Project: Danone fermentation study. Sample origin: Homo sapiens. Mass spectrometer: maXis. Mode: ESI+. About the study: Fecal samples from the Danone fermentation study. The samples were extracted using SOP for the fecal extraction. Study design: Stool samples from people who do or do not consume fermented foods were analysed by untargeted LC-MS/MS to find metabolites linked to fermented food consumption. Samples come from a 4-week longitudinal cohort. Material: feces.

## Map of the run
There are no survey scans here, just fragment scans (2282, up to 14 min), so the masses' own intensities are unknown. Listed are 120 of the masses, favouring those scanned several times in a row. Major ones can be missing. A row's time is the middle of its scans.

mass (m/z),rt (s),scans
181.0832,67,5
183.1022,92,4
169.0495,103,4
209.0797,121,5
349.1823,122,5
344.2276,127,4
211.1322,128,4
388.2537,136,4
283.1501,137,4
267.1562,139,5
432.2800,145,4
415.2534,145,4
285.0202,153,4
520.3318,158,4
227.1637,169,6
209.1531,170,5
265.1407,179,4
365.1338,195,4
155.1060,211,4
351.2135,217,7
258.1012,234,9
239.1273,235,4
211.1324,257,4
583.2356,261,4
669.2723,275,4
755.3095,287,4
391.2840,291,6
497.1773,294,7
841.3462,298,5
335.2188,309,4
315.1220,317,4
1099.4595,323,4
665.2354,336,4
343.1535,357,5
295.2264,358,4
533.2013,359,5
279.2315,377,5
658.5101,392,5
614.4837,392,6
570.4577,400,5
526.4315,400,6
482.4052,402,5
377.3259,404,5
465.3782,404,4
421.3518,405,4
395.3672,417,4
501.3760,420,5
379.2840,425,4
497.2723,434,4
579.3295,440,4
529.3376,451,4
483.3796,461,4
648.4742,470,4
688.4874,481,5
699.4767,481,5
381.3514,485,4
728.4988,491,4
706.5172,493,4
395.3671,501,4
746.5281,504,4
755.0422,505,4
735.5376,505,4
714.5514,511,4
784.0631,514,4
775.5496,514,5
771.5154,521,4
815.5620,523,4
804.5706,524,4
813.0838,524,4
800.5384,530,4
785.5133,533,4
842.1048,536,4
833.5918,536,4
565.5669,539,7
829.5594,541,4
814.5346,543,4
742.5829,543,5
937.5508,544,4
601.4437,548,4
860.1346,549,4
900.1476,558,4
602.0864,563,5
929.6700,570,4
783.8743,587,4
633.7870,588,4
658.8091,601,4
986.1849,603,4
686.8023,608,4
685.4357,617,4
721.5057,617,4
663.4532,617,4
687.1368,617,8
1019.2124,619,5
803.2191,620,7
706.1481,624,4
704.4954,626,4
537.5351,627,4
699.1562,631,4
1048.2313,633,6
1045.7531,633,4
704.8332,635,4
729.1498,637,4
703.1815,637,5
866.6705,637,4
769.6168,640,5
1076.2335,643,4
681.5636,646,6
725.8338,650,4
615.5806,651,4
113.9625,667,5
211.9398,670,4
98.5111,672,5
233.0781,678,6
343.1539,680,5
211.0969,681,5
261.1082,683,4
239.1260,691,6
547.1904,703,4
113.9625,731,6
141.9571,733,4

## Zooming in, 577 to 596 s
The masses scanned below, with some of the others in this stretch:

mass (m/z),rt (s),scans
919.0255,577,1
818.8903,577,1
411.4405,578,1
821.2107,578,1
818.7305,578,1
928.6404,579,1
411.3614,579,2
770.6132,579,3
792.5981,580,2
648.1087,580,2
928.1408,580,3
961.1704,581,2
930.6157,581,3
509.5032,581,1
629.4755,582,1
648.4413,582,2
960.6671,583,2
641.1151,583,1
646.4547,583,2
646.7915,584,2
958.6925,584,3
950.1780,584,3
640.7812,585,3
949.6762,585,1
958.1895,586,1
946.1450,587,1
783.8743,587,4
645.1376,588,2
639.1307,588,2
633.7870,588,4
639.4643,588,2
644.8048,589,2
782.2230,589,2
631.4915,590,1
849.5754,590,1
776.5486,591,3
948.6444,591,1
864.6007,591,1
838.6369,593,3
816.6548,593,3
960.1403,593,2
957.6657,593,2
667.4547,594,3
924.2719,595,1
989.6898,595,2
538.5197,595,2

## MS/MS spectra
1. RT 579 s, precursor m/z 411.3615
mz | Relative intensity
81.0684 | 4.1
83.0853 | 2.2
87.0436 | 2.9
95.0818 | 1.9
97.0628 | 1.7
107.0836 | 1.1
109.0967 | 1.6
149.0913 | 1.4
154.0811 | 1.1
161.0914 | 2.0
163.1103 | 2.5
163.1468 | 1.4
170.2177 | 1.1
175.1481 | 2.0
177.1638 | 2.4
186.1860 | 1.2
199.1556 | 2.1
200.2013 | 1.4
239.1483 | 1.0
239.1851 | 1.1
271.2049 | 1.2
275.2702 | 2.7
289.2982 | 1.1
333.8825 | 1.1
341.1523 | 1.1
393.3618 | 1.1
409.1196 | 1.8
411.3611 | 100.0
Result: Tentative composition C29H47O+.

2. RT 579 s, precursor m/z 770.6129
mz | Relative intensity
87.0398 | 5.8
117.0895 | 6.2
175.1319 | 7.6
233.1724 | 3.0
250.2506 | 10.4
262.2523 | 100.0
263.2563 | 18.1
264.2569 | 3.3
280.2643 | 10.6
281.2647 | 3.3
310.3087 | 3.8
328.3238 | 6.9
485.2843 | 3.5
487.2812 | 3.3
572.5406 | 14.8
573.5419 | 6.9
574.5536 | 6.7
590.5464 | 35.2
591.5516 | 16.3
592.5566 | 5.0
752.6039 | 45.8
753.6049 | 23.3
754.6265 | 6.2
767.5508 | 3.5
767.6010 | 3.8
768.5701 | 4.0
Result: Likely formula C44H83NO9 ([M+H]+, ion C44H84NO9+). Estimated probability 0.98. Likely class: Sphingolipids.
Peak formulas, by exact mass:
- 753.6049 C44H83NO8+•
- 752.6039 C44H82NO8+ (H2O lost)
- 590.5464 C38H72NO3+
- 574.5536 C38H72NO2+
- 572.5406 C38H70NO2+
- 262.2523 C18H32N+
- 250.2506 C17H32N+
- 175.1319 C9H19O3+

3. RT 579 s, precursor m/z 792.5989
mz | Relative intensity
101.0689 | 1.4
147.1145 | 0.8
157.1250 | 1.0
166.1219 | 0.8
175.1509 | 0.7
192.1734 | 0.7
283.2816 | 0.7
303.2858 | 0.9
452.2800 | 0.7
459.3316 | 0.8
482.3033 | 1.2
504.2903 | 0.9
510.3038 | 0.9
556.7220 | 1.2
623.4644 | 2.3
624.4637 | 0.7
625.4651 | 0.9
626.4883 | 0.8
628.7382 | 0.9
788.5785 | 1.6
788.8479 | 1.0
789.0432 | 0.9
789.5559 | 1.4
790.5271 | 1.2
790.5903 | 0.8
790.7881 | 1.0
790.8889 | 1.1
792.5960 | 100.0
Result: Appears at about the same time as scan 2, and the two masses fit one molecule, C44H83NO9, as [M+H]+ there and [M+Na]+ here. The ion is then C44H83NNaO9+.

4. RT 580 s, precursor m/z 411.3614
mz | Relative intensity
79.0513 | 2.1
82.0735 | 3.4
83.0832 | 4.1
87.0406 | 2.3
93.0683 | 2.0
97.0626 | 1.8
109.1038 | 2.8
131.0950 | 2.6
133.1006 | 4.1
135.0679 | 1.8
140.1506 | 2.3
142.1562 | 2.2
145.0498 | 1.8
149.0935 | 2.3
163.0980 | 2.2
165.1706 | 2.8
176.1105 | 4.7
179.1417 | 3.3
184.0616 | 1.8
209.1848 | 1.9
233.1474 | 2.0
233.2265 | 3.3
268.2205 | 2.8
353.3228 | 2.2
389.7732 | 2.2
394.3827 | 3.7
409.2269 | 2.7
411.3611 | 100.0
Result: The ion is C29H47O+. This scan alone may not settle the call.

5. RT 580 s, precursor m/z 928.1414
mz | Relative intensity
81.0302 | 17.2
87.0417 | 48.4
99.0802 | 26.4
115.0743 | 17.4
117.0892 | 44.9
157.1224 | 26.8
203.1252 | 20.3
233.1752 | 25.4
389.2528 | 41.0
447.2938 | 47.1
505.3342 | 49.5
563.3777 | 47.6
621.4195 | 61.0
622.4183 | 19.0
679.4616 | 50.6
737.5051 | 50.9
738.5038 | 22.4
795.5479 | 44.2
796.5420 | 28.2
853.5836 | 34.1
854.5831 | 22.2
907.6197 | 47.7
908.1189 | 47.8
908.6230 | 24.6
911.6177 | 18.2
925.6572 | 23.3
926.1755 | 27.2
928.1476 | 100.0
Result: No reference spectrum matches. No confident formula. Low-mass fragments fit 157.1224 C9H17O2+, 99.0802 C6H11O+.

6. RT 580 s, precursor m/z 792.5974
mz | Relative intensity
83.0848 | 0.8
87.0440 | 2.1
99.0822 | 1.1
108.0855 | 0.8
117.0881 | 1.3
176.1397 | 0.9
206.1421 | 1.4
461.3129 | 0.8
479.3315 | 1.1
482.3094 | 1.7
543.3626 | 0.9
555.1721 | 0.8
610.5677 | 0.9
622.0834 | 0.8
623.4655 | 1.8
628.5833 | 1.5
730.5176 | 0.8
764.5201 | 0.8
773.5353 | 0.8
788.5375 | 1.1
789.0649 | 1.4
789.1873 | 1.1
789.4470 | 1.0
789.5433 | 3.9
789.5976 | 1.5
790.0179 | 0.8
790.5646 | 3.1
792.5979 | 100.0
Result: Comes out with scan 2, and the two masses fit one molecule, C44H83NO9, as [M+H]+ there and [M+Na]+ here. Going by this scan only: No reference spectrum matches. No confident formula. Low-mass fragments fit 87.0440 C4H7O2+, 83.0848 C6H11+.

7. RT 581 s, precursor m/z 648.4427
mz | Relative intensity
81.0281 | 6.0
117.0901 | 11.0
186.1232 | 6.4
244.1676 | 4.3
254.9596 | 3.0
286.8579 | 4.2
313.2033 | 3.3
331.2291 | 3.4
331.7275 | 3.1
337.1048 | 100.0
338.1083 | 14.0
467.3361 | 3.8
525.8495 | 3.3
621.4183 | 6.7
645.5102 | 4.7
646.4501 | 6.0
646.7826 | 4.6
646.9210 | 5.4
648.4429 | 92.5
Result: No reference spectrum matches. Formula candidates: C37H62NO8+ 0.09.

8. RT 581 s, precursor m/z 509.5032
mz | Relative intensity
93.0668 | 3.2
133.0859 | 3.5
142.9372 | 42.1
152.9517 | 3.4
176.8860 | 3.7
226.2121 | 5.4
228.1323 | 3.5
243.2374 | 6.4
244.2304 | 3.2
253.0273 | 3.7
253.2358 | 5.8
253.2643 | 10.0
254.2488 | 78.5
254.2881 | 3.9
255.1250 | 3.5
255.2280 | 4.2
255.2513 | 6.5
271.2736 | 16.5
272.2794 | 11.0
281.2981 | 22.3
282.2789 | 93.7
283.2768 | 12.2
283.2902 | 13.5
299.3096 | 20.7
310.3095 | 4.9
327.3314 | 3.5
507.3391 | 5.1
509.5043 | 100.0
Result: The ion is C32H65N2O2+. This scan alone may not settle the call.

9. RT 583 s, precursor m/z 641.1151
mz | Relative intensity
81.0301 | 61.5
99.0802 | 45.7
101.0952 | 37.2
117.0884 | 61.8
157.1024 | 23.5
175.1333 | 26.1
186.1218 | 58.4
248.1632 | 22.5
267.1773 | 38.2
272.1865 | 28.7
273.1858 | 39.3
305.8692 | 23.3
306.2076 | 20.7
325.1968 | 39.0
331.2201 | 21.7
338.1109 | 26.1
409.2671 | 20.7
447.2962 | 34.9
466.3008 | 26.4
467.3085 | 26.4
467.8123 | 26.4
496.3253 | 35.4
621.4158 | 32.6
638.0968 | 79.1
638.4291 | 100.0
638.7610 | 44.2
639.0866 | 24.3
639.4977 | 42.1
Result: Tentative composition C30H25O16+. This scan alone may not settle the call. Some main peaks are unassigned, so the spectrum may be mixed.

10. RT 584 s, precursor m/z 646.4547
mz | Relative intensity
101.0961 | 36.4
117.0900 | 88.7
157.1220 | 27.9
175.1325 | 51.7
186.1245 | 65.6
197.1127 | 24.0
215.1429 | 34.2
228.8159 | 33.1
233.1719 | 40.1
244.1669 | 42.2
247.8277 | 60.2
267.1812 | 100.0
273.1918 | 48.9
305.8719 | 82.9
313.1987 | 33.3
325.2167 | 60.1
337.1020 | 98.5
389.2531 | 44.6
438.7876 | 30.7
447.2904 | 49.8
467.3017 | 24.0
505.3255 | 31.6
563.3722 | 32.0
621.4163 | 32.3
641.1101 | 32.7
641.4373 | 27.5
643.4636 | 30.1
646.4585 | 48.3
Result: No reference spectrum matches. No confident formula. Low-mass fragments fit 157.1220 C9H17O2+, 101.0961 C6H13O+.

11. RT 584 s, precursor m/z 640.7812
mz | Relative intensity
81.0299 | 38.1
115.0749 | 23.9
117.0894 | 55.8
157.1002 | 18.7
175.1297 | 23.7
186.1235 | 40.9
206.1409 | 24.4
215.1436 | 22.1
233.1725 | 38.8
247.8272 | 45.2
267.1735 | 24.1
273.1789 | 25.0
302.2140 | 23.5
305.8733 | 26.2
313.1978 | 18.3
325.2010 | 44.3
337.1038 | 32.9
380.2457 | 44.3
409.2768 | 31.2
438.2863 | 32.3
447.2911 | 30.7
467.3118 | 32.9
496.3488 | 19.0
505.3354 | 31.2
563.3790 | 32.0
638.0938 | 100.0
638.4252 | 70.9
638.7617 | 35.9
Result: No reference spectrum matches. No confident formula. Low-mass fragments fit 157.1002 C12H13+.

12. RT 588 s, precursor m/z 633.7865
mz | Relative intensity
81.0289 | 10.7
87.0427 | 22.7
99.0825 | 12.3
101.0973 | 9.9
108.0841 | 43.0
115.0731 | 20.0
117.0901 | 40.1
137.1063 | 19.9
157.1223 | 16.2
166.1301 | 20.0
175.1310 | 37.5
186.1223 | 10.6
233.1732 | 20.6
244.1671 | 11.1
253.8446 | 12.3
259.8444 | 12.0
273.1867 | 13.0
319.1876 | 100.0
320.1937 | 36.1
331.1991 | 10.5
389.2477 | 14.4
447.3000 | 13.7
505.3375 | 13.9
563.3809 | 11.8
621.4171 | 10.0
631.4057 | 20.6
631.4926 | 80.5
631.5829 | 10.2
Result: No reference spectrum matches. No confident formula. Low-mass fragments fit 157.1223 C9H17O2+, 137.1063 C8H13N2+.

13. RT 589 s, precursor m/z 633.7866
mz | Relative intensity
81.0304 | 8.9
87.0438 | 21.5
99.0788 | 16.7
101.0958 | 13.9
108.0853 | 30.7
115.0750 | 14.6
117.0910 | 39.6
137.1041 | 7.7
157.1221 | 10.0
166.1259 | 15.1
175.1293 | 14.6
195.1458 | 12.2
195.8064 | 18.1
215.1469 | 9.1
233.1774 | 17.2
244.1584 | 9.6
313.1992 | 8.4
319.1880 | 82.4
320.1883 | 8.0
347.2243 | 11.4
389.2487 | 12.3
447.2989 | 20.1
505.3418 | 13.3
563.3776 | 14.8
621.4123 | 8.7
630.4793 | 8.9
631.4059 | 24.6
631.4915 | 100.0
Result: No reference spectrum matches. No confident formula. Low-mass fragments fit 157.1221 C9H17O2+, 117.0910 C6H13O2+, 115.0750 C6H11O2+, 101.0958 C6H13O+, 87.0438 C4H7O2+.

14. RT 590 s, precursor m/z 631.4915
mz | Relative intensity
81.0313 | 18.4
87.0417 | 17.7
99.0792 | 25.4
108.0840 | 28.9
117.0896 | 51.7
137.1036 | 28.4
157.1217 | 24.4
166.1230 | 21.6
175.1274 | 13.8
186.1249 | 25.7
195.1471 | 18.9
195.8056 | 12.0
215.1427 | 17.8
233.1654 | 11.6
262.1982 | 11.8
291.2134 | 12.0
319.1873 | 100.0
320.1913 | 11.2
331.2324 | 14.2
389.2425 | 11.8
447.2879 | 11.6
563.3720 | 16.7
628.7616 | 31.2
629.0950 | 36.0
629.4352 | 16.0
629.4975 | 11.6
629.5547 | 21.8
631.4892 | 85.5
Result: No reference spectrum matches. No confident formula. Low-mass fragments fit 157.1217 C9H17O2+.

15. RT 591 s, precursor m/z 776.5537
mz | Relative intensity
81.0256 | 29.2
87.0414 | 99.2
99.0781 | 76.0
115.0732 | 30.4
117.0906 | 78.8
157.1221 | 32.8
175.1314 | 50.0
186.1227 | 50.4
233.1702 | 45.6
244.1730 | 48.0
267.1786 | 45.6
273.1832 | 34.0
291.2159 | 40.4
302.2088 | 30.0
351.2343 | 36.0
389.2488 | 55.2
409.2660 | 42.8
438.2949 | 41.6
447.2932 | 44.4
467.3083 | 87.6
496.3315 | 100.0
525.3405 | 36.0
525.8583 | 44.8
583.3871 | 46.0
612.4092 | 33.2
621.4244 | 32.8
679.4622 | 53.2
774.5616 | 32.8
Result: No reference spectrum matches. No confident formula. Low-mass fragments fit 157.1221 C9H17O2+, 117.0906 C6H13O2+.

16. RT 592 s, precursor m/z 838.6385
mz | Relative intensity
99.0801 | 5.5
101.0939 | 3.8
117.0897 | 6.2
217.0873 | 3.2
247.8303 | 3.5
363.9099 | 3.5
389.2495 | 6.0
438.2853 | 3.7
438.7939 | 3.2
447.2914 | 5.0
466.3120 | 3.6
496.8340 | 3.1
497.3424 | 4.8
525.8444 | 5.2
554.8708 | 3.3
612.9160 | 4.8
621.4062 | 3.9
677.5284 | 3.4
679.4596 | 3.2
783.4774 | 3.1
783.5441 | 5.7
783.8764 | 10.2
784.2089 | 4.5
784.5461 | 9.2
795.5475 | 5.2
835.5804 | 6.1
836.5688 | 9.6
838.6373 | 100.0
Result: The ion is C46H89NNaO10+. Another ion of the same compound would help confirm this.

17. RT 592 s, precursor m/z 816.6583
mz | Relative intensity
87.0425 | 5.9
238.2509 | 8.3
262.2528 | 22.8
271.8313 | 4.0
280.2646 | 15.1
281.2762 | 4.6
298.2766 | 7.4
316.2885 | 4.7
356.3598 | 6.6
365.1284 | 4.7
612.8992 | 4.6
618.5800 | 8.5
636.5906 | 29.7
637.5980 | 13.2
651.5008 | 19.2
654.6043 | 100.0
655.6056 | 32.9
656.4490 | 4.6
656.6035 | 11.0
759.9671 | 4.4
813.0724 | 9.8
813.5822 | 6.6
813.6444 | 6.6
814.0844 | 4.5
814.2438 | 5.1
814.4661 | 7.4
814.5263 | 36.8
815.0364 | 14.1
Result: The ion is C46H90NO10+. This scan alone may not settle the call.

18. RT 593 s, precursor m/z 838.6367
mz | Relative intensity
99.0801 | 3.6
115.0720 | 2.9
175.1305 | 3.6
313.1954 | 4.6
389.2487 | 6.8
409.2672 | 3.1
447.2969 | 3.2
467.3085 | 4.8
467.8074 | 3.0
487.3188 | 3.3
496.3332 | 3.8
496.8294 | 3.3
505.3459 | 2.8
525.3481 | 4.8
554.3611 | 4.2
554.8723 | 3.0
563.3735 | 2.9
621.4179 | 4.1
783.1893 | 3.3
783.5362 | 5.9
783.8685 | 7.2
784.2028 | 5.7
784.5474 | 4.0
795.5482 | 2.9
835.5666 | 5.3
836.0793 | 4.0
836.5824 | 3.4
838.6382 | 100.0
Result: The ion is C46H89NNaO10+. Another ion of the same compound would help confirm this.

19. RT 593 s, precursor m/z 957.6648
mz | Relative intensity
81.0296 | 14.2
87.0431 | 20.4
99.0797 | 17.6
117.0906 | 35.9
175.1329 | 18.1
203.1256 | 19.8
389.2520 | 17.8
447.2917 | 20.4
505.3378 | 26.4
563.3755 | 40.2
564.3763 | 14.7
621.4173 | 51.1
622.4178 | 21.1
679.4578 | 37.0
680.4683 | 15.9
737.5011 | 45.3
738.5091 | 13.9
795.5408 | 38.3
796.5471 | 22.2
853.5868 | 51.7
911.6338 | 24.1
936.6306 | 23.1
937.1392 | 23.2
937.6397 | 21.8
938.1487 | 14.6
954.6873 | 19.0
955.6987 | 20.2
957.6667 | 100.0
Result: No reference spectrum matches. No confident formula. Low-mass fragments fit 117.0906 C6H13O2+, 87.0431 C4H7O2+.

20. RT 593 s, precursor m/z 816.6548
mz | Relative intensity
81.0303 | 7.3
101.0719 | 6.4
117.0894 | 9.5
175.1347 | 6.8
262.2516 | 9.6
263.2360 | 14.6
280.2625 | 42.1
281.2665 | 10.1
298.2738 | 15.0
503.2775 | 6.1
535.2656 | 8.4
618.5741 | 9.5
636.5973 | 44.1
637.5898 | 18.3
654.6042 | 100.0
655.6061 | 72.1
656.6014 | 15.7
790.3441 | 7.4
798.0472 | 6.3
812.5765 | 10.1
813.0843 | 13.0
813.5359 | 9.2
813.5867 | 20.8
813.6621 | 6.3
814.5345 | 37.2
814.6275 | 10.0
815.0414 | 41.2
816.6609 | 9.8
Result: Tentative composition C46H90NO10+. This scan alone may not settle the call.

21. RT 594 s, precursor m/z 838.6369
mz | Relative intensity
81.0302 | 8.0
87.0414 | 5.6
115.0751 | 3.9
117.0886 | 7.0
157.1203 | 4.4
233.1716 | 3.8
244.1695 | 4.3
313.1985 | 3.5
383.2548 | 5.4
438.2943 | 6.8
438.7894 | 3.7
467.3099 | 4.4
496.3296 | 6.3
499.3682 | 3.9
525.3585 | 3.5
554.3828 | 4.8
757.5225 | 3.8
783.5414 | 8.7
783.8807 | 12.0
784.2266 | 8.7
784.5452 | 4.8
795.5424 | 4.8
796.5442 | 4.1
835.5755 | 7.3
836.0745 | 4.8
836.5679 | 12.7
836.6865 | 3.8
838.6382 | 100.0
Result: Tentative composition C46H89NNaO10+. Another ion of the same compound would help confirm this.

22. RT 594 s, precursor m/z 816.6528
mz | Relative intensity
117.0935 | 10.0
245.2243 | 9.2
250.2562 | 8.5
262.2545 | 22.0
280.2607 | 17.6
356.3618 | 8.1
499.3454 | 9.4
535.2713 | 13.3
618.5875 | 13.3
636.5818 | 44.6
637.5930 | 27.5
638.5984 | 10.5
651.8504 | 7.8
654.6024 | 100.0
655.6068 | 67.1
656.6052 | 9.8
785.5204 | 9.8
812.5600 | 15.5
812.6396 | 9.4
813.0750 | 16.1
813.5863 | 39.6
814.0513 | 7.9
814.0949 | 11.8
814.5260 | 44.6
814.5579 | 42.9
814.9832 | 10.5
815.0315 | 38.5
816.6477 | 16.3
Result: Likely the lipid HexCer 40:1;O4 (C46H89NO10, [M+H]+).

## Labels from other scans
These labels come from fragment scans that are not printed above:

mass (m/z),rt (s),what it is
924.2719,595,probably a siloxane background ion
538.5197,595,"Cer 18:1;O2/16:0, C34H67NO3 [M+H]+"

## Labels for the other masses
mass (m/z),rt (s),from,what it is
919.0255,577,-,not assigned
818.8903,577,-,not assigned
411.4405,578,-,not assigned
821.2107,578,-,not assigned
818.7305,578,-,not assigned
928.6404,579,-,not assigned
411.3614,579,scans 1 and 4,tentatively C29H47O+
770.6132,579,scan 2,probably C44H83NO9 [M+H]+
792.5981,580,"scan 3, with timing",probably [M+Na]+ of the molecule that gives 770.6132 (C44H83NO9)
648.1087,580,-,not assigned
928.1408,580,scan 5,not assigned
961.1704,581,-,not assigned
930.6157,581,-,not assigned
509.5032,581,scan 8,probably C32H65N2O2+
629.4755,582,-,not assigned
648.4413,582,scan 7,not assigned
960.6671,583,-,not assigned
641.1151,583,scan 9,tentatively C30H25O16+ (the spectrum may be mixed)
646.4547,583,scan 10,not assigned
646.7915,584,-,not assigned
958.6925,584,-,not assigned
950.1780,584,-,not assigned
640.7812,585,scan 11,not assigned
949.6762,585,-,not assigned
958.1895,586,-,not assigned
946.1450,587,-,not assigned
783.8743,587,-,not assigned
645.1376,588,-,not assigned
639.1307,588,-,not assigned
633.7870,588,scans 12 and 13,not assigned
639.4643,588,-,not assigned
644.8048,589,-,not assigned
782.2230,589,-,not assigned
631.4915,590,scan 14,not assigned
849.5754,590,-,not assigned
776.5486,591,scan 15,not assigned
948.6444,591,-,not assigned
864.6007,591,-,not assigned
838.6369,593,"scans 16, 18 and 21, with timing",probably [M+Na]+ of the molecule that gives 816.6548 (likely HexCer 40:1;O4)
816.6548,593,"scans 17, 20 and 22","likely HexCer 40:1;O4, C46H89NO10 [M+H]+"
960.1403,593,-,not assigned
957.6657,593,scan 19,not assigned
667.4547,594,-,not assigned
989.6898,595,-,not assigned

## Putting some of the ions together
- At 579 s, 2 masses probably come from one molecule, C44H83NO9: 770.6132 [M+H]+ and 792.5981 [M+Na]+.
- At 593 s, 2 masses probably come from one molecule, likely HexCer 40:1;O4 (C46H89NO10): 816.6548 [M+H]+ and 838.6369 [M+Na]+.